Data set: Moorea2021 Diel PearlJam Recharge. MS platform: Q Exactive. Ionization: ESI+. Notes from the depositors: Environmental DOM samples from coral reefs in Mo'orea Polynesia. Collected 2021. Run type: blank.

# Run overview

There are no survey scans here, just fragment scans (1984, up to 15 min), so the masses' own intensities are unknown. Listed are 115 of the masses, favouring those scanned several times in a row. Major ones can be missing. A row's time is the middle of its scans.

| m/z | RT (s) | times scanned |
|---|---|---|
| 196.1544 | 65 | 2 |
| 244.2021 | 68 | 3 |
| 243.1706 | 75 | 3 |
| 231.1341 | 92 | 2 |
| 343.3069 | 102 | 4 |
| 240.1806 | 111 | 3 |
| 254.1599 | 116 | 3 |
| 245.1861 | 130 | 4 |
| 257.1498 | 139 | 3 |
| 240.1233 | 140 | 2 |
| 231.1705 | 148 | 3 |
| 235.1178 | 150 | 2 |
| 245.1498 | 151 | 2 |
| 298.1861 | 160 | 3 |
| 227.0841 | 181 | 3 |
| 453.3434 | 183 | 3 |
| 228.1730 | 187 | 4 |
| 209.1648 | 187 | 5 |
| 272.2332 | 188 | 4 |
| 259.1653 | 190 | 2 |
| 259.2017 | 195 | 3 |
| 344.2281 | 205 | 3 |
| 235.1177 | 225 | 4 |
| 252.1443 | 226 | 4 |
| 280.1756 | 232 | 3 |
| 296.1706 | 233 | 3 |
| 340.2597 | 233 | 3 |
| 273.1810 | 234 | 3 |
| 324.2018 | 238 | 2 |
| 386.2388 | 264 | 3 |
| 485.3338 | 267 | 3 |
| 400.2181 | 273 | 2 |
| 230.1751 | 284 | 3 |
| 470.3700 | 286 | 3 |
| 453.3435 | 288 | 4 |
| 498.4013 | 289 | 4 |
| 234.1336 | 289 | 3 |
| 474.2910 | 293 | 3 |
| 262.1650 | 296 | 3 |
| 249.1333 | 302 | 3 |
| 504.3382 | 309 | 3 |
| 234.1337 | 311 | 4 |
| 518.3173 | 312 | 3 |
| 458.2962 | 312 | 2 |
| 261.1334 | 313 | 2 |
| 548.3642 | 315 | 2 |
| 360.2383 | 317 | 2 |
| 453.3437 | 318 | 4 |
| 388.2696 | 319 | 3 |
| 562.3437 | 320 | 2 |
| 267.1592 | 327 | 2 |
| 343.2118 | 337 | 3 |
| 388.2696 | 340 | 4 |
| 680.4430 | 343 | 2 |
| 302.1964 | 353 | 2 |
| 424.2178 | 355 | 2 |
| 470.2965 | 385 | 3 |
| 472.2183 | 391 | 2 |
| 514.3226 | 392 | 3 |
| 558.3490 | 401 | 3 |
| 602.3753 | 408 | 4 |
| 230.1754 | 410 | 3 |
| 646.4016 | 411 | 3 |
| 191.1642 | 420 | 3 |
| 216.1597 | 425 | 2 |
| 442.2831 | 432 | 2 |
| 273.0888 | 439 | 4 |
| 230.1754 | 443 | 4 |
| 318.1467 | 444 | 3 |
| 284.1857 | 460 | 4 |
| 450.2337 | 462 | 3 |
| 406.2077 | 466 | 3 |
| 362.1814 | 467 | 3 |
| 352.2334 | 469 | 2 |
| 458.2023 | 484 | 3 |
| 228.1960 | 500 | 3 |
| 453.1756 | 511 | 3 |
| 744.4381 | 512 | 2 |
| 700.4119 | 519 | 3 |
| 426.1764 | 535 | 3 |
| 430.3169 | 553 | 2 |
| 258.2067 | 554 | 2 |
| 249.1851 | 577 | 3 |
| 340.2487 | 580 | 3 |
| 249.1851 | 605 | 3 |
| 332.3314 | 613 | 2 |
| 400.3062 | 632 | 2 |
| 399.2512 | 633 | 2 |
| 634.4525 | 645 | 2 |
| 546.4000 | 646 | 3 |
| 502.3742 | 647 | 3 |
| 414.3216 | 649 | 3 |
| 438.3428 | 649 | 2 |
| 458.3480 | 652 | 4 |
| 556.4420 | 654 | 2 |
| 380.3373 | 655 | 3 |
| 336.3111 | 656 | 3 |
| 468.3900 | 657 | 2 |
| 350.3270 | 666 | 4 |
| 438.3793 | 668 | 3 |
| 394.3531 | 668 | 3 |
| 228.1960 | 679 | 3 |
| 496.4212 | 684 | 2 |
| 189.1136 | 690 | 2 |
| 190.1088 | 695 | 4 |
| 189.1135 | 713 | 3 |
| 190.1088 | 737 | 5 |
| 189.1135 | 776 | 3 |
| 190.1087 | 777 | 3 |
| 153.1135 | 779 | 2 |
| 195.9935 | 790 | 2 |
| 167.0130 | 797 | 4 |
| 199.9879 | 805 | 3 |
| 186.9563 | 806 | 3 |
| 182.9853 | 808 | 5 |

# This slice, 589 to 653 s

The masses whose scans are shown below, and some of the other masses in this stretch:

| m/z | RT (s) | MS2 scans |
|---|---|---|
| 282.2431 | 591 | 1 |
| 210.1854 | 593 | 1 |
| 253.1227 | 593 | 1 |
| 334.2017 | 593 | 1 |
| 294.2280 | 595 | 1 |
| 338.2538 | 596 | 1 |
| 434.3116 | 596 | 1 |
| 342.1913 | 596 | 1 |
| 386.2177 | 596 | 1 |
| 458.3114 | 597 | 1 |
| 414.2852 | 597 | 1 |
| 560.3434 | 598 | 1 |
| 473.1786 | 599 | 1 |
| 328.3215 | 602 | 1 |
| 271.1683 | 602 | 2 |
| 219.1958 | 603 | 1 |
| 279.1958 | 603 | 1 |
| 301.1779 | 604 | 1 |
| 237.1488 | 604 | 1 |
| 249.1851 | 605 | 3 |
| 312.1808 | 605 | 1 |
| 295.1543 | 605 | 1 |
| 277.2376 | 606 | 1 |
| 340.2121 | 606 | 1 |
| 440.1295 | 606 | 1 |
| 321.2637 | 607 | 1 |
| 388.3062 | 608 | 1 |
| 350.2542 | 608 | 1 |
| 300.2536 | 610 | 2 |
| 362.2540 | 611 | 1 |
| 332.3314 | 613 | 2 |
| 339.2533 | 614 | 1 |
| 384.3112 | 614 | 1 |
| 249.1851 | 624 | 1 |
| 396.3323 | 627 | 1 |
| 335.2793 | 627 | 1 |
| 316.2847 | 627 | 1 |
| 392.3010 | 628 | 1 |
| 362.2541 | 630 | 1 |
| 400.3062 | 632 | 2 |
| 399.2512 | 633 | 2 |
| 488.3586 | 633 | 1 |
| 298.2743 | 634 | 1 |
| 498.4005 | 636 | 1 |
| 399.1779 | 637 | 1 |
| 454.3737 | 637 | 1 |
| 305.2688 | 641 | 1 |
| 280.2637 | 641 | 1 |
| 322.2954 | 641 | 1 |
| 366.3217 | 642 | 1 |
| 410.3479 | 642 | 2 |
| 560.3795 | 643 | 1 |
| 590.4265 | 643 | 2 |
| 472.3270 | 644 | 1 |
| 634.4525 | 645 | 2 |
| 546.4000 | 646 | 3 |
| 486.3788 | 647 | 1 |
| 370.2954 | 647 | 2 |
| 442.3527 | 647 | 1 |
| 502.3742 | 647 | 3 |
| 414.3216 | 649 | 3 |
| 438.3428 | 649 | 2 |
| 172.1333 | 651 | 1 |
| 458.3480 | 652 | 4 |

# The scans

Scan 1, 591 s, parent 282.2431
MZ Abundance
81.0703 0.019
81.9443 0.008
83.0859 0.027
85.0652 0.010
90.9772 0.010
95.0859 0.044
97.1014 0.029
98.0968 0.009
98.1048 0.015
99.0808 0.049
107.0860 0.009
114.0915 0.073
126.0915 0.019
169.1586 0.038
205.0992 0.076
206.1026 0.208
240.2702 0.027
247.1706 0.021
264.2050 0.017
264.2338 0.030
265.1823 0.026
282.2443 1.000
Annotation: Tentative composition C17H32NO2+.

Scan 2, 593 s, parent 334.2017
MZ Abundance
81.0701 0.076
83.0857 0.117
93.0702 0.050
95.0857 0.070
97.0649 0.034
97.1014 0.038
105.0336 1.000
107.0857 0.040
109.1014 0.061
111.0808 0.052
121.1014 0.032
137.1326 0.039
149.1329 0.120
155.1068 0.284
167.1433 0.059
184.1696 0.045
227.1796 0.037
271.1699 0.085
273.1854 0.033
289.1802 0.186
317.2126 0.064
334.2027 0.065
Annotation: Ion formula C19H28NO4+; adduct and structure open. Confidence 0.92.
Fragment ions:
- 81.0701 C6H9+
- 83.0857 C6H11+
- 93.0702 C7H9+
- 95.0857 C7H11+
- 105.0336 C7H5O+
- 109.1014 C8H13+
- 111.0808 C7H11O+
- 149.1329 C11H17+
- 155.1068 C9H15O2+
- 167.1433 C11H19O+
- 184.1696 C11H22NO+
- 271.1699 C18H23O2+
- 289.1802 C18H25O3+
- 334.2027 C19H28NO4+ precursor

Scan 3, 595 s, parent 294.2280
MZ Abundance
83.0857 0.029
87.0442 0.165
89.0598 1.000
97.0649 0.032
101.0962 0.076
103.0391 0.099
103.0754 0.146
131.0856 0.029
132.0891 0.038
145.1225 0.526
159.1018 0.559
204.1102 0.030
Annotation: Ion C14H32NO5+, likely [M+NH4]+ of C14H28O5; structure open. Confidence 0.99.
Fragment ions:
- 87.0442 C4H7O2+
- 89.0598 C4H9O2+
- 101.0962 C6H13O+
- 103.0391 C4H7O3+
- 103.0754 C5H11O2+
- 145.1225 C8H17O2+
- 159.1018 C8H15O3+
Ranked candidates for C14H28O5 [M+NH4]+:
- 7% butyl 2-[2-(2-butoxyethoxy)ethoxy]acetate, CCCCOCCOCCOCC(=O)OCCCC
- 5% 1-[2-[2-[2-(2-ethenoxyethoxy)ethoxy]ethoxy]ethoxy]butane, C=COCCOCCOCCOCCOCCCC
- 88% none of these

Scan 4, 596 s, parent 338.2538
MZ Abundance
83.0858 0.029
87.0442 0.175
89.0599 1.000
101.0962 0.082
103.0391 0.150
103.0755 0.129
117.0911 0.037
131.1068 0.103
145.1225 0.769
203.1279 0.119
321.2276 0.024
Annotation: Ion C16H36NO6+, likely [M+NH4]+ of C16H32O6; structure open. Confidence 1.00.
Fragment ions:
- 87.0442 C4H7O2+
- 89.0599 C4H9O2+
- 101.0962 C6H13O+
- 103.0391 C4H7O3+
- 103.0755 C5H11O2+
- 131.1068 C7H15O2+
- 145.1225 C8H17O2+
Ranked candidates for C16H32O6 [M+NH4]+:
- 46% 2-(2-butoxyethoxy)ethyl 2-(2-butoxyethoxy)acetate, CCCCOCCOCCOC(=O)COCCOCCCC
- 54% none of these

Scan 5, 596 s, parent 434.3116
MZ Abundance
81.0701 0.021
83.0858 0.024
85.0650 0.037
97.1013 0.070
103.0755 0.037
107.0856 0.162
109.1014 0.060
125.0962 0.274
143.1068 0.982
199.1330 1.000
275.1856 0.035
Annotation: Ion C22H44NO7+, likely [M+NH4]+ of C22H40O7; structure open. Confidence 0.90.
Fragment ions:
- 97.1013 C7H13+
- 107.0856 C8H11+
- 109.1014 C8H13+
- 125.0962 C8H13O+
- 143.1068 C8H15O2+
- 199.1330 C11H19O3+

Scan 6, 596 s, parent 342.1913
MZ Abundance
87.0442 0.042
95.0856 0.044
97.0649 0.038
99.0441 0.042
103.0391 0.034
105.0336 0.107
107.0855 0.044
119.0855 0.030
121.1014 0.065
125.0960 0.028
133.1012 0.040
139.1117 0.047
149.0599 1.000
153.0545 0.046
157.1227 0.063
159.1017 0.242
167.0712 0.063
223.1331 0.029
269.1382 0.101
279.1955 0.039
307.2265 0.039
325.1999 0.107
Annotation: Ion C17H28NO6+, likely [M+NH4]+ of C17H24O6; structure open. Confidence 0.92.
Fragment ions:
- 87.0442 C4H7O2+
- 95.0856 C7H11+
- 99.0441 C5H7O2+
- 105.0336 C7H5O+
- 107.0855 C8H11+
- 121.1014 C9H13+
- 139.1117 C9H15O+
- 149.0599 C9H9O2+
- 153.0545 C8H9O3+
- 157.1227 C9H17O2+
- 159.1017 C8H15O3+
- 167.0712 C9H11O3+
- 269.1382 C14H21O5+

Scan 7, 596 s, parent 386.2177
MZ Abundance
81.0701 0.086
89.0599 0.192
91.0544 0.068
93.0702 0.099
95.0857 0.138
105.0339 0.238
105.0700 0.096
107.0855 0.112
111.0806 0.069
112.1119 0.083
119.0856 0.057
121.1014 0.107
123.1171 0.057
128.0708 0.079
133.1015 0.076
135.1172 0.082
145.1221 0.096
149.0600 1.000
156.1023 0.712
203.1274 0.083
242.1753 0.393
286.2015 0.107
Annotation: Ion formula C19H32NO7+; adduct and structure open. Confidence 0.99. Class: Benzene and substituted derivatives.
Fragment ions:
- 81.0701 C6H9+
- 89.0599 C4H9O2+
- 91.0544 C7H7+
- 93.0702 C7H9+
- 95.0857 C7H11+
- 105.0339 C7H5O+
- 105.0700 C8H9+
- 107.0855 C8H11+
- 111.0806 C7H11O+
- 119.0856 C9H11+
- 121.1014 C9H13+
- 123.1171 C9H15+
- 133.1015 C10H13+
- 135.1172 C10H15+
- 145.1221 C8H17O2+
- 149.0600 C9H9O2+
- 156.1023 C8H14NO2+
- 203.1274 C10H19O4+
- 242.1753 C13H24NO3+
- 286.2015 C15H28NO4+

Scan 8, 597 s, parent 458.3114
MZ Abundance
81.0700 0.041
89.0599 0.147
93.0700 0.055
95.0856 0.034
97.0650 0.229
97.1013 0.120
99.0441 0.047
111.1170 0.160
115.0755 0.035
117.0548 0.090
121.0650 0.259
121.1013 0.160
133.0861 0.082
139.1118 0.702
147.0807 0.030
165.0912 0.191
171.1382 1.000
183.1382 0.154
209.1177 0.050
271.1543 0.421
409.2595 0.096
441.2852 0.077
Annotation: Ion C24H44NO7+, likely [M+NH4]+ of C24H40O7; structure open. Confidence 0.99.
Fragment ions:
- 81.0700 C6H9+
- 93.0700 C7H9+
- 97.0650 C6H9O+
- 97.1013 C7H13+
- 99.0441 C5H7O2+
- 111.1170 C8H15+
- 117.0548 C5H9O3+
- 121.0650 C8H9O+
- 121.1013 C9H13+
- 139.1118 C9H15O+
- 165.0912 C10H13O2+
- 171.1382 C10H19O2+
- 183.1382 C11H19O2+
- 209.1177 C12H17O3+
- 271.1543 C14H23O5+
- 409.2595 C23H37O6+
- 441.2852 C24H41O7+

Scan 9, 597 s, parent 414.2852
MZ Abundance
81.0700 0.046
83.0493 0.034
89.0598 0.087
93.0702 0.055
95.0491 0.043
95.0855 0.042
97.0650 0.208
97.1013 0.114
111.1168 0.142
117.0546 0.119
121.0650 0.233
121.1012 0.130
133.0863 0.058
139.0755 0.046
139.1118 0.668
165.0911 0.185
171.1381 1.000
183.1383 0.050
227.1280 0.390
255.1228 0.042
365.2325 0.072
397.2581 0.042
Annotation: Ion C22H40NO6+, likely [M+NH4]+ of C22H36O6; structure open. Confidence 0.99.
Fragment ions:
- 81.0700 C6H9+
- 93.0702 C7H9+
- 95.0491 C6H7O+
- 95.0855 C7H11+
- 97.0650 C6H9O+
- 97.1013 C7H13+
- 111.1168 C8H15+
- 117.0546 C5H9O3+
- 121.0650 C8H9O+
- 121.1012 C9H13+
- 139.0755 C8H11O2+
- 139.1118 C9H15O+
- 165.0911 C10H13O2+
- 171.1381 C10H19O2+
- 183.1383 C11H19O2+
- 227.1280 C12H19O4+
- 255.1228 C13H19O5+
- 365.2325 C21H33O5+
- 397.2581 C22H37O6+

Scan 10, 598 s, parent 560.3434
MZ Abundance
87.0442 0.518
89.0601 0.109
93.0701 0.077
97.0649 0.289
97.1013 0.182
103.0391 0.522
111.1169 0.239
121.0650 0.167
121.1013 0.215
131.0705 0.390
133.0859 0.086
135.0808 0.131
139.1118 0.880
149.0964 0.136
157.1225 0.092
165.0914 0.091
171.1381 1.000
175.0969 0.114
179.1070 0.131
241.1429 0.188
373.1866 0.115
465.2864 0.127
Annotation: Ion C28H50NO10+, likely [M+NH4]+ of C28H46O10; structure open. Confidence 0.96.
Fragment ions:
- 87.0442 C4H7O2+
- 89.0601 C4H9O2+
- 93.0701 C7H9+
- 97.0649 C6H9O+
- 97.1013 C7H13+
- 103.0391 C4H7O3+
- 111.1169 C8H15+
- 121.0650 C8H9O+
- 121.1013 C9H13+
- 131.0705 C6H11O3+
- 133.0859 C6H13O3+
- 135.0808 C9H11O+
- 139.1118 C9H15O+
- 149.0964 C10H13O+
- 157.1225 C9H17O2+
- 165.0914 C10H13O2+
- 171.1381 C10H19O2+
- 175.0969 C8H15O4+
- 179.1070 C11H15O2+
- 241.1429 C13H21O4+
- 373.1866 C18H29O8+
- 465.2864 C26H41O7+

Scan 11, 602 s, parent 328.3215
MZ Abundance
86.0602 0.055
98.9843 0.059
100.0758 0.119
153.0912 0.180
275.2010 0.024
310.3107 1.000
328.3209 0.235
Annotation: Ion C20H42NO2+, likely [M+H]+ of C20H41NO2; structure open. Confidence 0.93.
Fragment ions:
- 86.0602 C4H8NO+
- 100.0758 C5H10NO+
- 310.3107 C20H40NO+
- 328.3209 C20H42NO2+ precursor

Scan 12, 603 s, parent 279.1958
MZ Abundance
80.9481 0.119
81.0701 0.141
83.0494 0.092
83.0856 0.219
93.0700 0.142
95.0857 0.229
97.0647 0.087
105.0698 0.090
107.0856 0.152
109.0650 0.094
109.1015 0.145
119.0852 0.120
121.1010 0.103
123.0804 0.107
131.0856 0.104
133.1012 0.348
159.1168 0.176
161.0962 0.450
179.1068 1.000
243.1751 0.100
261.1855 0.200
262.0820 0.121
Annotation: Ion formula C17H27O3+; adduct and structure open. Confidence 0.98.
Fragment ions:
- 81.0701 C6H9+
- 83.0494 C5H7O+
- 83.0856 C6H11+
- 93.0700 C7H9+
- 95.0857 C7H11+
- 97.0647 C6H9O+
- 105.0698 C8H9+
- 107.0856 C8H11+
- 109.0650 C7H9O+
- 109.1015 C8H13+
- 119.0852 C9H11+
- 121.1010 C9H13+
- 123.0804 C8H11O+
- 131.0856 C10H11+
- 133.1012 C10H13+
- 159.1168 C12H15+
- 161.0962 C11H13O+
- 179.1068 C11H15O2+
- 243.1751 C17H23O+
- 261.1855 C17H25O2+

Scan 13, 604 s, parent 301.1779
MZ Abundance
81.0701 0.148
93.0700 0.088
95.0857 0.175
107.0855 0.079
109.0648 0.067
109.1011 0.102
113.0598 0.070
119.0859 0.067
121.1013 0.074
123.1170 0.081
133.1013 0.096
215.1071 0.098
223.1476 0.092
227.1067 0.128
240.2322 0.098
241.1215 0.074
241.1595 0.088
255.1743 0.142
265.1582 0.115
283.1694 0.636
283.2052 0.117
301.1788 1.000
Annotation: Fragments with one fitting formula: 133.1013 C10H13+, 123.1170 C9H15+, 121.1013 C9H13+, 119.0859 C9H11+, 113.0598 C6H9O2+, 109.1011 C8H13+, 109.0648 C7H9O+, 107.0855 C8H11+, 95.0857 C7H11+, 93.0700 C7H9+, 81.0701 C6H9+.

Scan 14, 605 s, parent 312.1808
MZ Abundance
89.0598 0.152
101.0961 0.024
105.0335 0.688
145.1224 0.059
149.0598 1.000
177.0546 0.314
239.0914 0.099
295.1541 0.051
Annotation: Ion formula C16H26NO5+; adduct and structure open. Confidence 1.00. Class: Benzene and substituted derivatives.
Fragment ions:
- 89.0598 C4H9O2+
- 105.0335 C7H5O+
- 145.1224 C8H17O2+
- 149.0598 C9H9O2+
- 239.0914 C12H15O5+
- 295.1541 C16H23O5+

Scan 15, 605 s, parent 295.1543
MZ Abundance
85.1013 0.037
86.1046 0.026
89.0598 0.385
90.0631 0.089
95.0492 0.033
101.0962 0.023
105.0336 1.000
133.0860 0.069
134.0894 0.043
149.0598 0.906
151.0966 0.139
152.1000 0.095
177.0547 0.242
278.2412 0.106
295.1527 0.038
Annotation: Tentatively 2-(2-butoxyethoxy)ethyl 2-oxo-2-phenylacetate, CCCCOCCOCCOC(=O)C(=O)c1ccccc1 or a related isomer (C16H22O5, [M+H]+). Confidence 0.51. Class: Benzene and substituted derivatives.
Fragment ions:
- 89.0598 C4H9O2+
- 105.0336 C7H5O+
- 133.0860 C6H13O3+
- 149.0598 C9H9O2+
- 151.0966 C6H15O4+
- 177.0547 C10H9O3+
- 295.1527 C16H23O5+ precursor
Ranked candidates for C16H22O5 [M+H]+:
- 35% 2-(2-butoxyethoxy)ethyl 2-oxo-2-phenylacetate, CCCCOCCOCCOC(=O)C(=O)c1ccccc1
- 65% none of these

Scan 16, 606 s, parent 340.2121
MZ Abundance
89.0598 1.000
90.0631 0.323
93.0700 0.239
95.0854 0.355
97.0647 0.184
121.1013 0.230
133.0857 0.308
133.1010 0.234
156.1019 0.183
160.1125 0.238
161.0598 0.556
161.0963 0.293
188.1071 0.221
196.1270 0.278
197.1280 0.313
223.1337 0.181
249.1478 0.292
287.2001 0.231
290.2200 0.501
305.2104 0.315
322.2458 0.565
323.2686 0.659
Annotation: Tentative composition C18H30NO5+. Confidence 0.72.
Fragment ions:
- 93.0700 C7H9+
- 95.0854 C7H11+
- 97.0647 C6H9O+
- 121.1013 C9H13+
- 133.1010 C10H13+
- 156.1019 C8H14NO2+
- 160.1125 C11H14N+
- 161.0598 C10H9O2+
- 161.0963 C11H13O+
- 223.1337 C13H19O3+
- 249.1478 C15H21O3+

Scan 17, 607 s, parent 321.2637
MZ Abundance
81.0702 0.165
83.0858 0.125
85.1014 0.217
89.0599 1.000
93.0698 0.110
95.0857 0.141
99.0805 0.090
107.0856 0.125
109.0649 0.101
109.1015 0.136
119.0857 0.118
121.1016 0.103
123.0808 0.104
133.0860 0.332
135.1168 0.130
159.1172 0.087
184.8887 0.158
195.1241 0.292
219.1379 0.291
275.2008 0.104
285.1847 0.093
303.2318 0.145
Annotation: Ion C17H37O5+, likely [M+H]+ of C17H36O5; structure open. Confidence 0.95. Class: Organooxygen compounds.
Fragment ions:
- 81.0702 C6H9+
- 83.0858 C6H11+
- 85.1014 C6H13+
- 93.0698 C7H9+
- 95.0857 C7H11+
- 99.0805 C6H11O+
- 107.0856 C8H11+
- 109.0649 C7H9O+
- 109.1015 C8H13+
- 119.0857 C9H11+
- 121.1016 C9H13+
- 123.0808 C8H11O+
- 135.1168 C10H15+
- 159.1172 C12H15+
Ranked candidates for C17H36O5 [M+H]+:
- 19% 2-[2-[2-(2-nonoxyethoxy)ethoxy]ethoxy]ethanol, CCCCCCCCCOCCOCCOCCOCCO
- 81% none of these

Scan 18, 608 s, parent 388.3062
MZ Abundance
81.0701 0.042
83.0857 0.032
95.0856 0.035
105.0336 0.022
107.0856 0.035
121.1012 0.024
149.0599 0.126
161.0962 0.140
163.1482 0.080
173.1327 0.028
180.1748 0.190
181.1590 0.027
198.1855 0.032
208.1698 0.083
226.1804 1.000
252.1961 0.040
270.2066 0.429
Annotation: Tentative composition C21H42NO5+. This ion alone may not settle the call. Confidence 0.62.
Fragment ions:
- 81.0701 C6H9+
- 149.0599 C9H9O2+
- 161.0962 C11H13O+
- 163.1482 C12H19+
- 180.1748 C12H22N+
- 208.1698 C13H22NO+
- 226.1804 C13H24NO2+
- 270.2066 C15H28NO3+

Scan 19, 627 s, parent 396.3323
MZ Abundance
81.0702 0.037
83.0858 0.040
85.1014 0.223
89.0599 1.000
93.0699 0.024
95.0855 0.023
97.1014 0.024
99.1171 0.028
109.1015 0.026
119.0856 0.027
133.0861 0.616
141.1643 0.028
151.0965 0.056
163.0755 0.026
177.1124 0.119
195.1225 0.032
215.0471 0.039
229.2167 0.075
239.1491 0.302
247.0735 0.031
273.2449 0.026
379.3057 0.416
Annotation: Ion C20H46NO6+, likely [M+NH4]+ of C20H42O6; structure open. Confidence 0.95. Class: Organooxygen compounds.
Fragment ions:
- 83.0858 C6H11+
- 85.1014 C6H13+
- 89.0599 C4H9O2+
- 133.0861 C6H13O3+
- 151.0965 C6H15O4+
- 177.1124 C8H17O4+
- 239.1491 C10H23O6+
- 379.3057 C20H43O6+
Ranked candidates for C20H42O6 [M+NH4]+:
- 52% 2-[2-[2-[2-(2-decoxyethoxy)ethoxy]ethoxy]ethoxy]ethanol, CCCCCCCCCCOCCOCCOCCOCCOCCO
- 6% CCCCC(C)CCCCOCCOCCOCCOCCOCCO
- 5% CCCCCCC(C)CCOCCOCCOCCOCCOCCO
- 4% CC(C)CCCCCCCOCCOCCOCCOCCOCCO
- 4% CCCCCC(C)CCCOCCOCCOCCOCCOCCO
- 29% none of these

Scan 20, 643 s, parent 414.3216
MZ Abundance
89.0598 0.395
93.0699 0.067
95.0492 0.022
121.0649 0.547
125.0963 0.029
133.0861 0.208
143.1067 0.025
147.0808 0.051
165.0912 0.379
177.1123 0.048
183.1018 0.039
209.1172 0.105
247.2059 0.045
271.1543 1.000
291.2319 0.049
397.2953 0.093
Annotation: Ion formula C23H44NO5+; adduct and structure open. Confidence 1.00.
Fragment ions:
- 93.0699 C7H9+
- 121.0649 C8H9O+
- 147.0808 C10H11O+
- 165.0912 C10H13O2+
- 209.1172 C12H17O3+
- 271.1543 C14H23O5+
- 397.2953 C23H41O5+

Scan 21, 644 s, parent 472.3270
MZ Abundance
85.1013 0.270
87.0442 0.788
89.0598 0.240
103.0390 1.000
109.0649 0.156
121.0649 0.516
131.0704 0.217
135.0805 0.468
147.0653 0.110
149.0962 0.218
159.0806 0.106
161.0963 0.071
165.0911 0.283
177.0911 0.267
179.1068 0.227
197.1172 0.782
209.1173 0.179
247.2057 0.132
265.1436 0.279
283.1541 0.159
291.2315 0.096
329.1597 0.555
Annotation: Ion formula C25H46NO7+; adduct and structure open. Confidence 0.96.
Fragment ions:
- 85.1013 C6H13+
- 87.0442 C4H7O2+
- 103.0390 C4H7O3+
- 109.0649 C7H9O+
- 121.0649 C8H9O+
- 131.0704 C6H11O3+
- 135.0805 C9H11O+
- 147.0653 C6H11O4+
- 149.0962 C10H13O+
- 159.0806 C11H11O+
- 161.0963 C11H13O+
- 165.0911 C10H13O2+
- 177.0911 C11H13O2+
- 179.1068 C11H15O2+
- 197.1172 C11H17O3+
- 209.1173 C12H17O3+
- 247.2057 C17H27O+
- 283.1541 C15H23O5+
- 291.2315 C19H31O2+
- 329.1597 C16H25O7+

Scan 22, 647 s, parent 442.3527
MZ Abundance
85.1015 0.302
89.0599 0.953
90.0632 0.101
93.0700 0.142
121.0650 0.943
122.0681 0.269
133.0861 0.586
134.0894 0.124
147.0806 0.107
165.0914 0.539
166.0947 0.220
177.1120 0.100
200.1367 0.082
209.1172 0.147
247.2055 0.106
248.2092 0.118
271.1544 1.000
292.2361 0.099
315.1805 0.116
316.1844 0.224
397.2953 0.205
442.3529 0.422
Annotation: Ion formula C25H48NO5+; adduct and structure open. Confidence 0.96.
Fragment ions:
- 85.1015 C6H13+
- 93.0700 C7H9+
- 121.0650 C8H9O+
- 147.0806 C10H11O+
- 165.0914 C10H13O2+
- 209.1172 C12H17O3+
- 271.1544 C14H23O5+
- 397.2953 C23H41O5+
- 442.3529 C25H48NO5+ precursor

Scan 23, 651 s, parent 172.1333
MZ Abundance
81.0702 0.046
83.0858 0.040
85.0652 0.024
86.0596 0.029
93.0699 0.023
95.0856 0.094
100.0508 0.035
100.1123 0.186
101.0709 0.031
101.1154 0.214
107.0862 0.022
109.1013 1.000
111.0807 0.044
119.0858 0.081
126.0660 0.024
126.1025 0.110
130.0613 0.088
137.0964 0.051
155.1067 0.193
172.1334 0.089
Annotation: Ion C9H18NO2+, likely [M+NH4]+ of C9H14O2; structure open. Confidence 0.80.
Fragment ions:
- 81.0702 C6H9+
- 95.0856 C7H11+
- 109.1013 C8H13+
- 111.0807 C7H11O+
- 119.0858 C9H11+
- 137.0964 C9H13O+
- 155.1067 C9H15O2+
- 172.1334 C9H18NO2+ precursor

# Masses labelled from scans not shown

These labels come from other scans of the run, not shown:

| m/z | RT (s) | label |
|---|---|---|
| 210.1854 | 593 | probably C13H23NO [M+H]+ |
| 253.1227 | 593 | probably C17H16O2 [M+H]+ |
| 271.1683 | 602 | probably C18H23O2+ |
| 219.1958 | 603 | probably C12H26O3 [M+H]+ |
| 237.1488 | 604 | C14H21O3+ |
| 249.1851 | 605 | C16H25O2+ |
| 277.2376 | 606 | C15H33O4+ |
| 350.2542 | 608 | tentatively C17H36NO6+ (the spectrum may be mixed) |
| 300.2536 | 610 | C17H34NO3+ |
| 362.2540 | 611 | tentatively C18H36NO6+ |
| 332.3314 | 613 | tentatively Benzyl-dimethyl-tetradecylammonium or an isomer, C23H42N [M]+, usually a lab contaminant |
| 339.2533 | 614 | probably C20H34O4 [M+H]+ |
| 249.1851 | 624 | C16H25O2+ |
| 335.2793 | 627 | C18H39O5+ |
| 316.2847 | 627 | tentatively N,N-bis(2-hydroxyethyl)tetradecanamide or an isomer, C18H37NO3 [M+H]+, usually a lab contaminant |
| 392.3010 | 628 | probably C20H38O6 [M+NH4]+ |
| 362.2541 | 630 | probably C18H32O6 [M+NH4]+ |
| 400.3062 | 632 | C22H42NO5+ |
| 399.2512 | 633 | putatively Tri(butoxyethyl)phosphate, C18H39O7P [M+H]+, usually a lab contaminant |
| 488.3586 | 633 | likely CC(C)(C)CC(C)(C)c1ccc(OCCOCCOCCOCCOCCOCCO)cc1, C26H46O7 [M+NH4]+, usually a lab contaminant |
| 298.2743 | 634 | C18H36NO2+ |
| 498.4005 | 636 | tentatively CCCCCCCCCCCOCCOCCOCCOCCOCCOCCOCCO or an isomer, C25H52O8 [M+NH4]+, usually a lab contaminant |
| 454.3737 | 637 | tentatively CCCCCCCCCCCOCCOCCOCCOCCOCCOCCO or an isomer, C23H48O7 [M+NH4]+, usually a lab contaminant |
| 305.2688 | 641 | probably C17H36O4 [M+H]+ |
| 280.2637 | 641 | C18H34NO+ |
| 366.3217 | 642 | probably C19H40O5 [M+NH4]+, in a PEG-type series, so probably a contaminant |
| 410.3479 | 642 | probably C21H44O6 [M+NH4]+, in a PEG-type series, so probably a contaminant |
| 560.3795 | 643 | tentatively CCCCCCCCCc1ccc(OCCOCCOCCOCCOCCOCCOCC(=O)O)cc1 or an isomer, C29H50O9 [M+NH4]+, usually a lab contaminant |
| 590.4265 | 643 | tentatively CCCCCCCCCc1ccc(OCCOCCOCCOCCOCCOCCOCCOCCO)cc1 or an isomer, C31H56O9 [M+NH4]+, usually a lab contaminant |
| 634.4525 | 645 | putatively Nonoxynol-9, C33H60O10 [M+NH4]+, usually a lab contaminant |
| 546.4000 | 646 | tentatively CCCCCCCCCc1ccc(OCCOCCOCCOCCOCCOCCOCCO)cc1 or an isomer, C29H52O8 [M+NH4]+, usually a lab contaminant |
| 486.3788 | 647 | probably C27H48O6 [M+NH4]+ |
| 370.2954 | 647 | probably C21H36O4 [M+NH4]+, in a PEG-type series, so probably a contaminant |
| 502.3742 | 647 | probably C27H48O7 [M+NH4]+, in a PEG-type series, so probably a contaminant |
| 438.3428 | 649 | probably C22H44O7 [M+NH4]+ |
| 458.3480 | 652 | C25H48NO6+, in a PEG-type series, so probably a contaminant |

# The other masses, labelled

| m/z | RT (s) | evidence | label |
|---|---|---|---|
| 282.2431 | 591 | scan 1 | tentatively C17H32NO2+ |
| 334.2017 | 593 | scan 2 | C19H28NO4+ |
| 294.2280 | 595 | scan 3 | probably C14H28O5 [M+NH4]+ |
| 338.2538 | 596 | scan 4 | probably C16H32O6 [M+NH4]+ |
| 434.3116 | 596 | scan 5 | probably C22H40O7 [M+NH4]+ |
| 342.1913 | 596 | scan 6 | probably C17H24O6 [M+NH4]+ |
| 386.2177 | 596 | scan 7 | C19H32NO7+ |
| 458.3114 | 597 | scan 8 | probably C24H40O7 [M+NH4]+ |
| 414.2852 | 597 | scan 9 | probably C22H36O6 [M+NH4]+ |
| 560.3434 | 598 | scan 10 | probably C28H46O10 [M+NH4]+ |
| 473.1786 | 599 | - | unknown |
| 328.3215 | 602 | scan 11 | probably C20H41NO2 [M+H]+ |
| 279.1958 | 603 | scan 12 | C17H27O3+ |
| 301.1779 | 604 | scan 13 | unknown |
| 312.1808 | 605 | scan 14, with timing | probably [M+NH4]+ of the molecule that gives 295.1543 (C16H22O5) |
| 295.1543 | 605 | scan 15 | tentatively 2-(2-butoxyethoxy)ethyl 2-oxo-2-phenylacetate or an isomer, C16H22O5 [M+H]+ |
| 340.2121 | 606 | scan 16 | tentatively C18H30NO5+ |
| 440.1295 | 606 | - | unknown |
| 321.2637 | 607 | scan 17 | probably C17H36O5 [M+H]+ |
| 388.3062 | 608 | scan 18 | tentatively C21H42NO5+ |
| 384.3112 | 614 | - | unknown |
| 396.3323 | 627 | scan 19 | probably C20H42O6 [M+NH4]+, in a PEG-type series, so probably a contaminant |
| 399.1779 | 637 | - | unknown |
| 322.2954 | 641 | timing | probably [M+NH4]+ of the molecule that gives 305.2688 (C17H36O4) |
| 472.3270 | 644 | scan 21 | C25H46NO7+ |
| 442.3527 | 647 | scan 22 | C25H48NO5+ |
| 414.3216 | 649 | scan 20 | C23H44NO5+, in a PEG-type series, so probably a contaminant |
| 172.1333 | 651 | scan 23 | probably C9H14O2 [M+NH4]+ |

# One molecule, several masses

- At 605 s, 2 masses probably come from one molecule, tentatively 2-(2-butoxyethoxy)ethyl 2-oxo-2-phenylacetate or an isomer (C16H22O5): 295.1543 [M+H]+ and 312.1808 [M+NH4]+.
- At 641 s, 2 masses probably come from one molecule, C17H36O4: 305.2688 [M+H]+ and 322.2954 [M+NH4]+.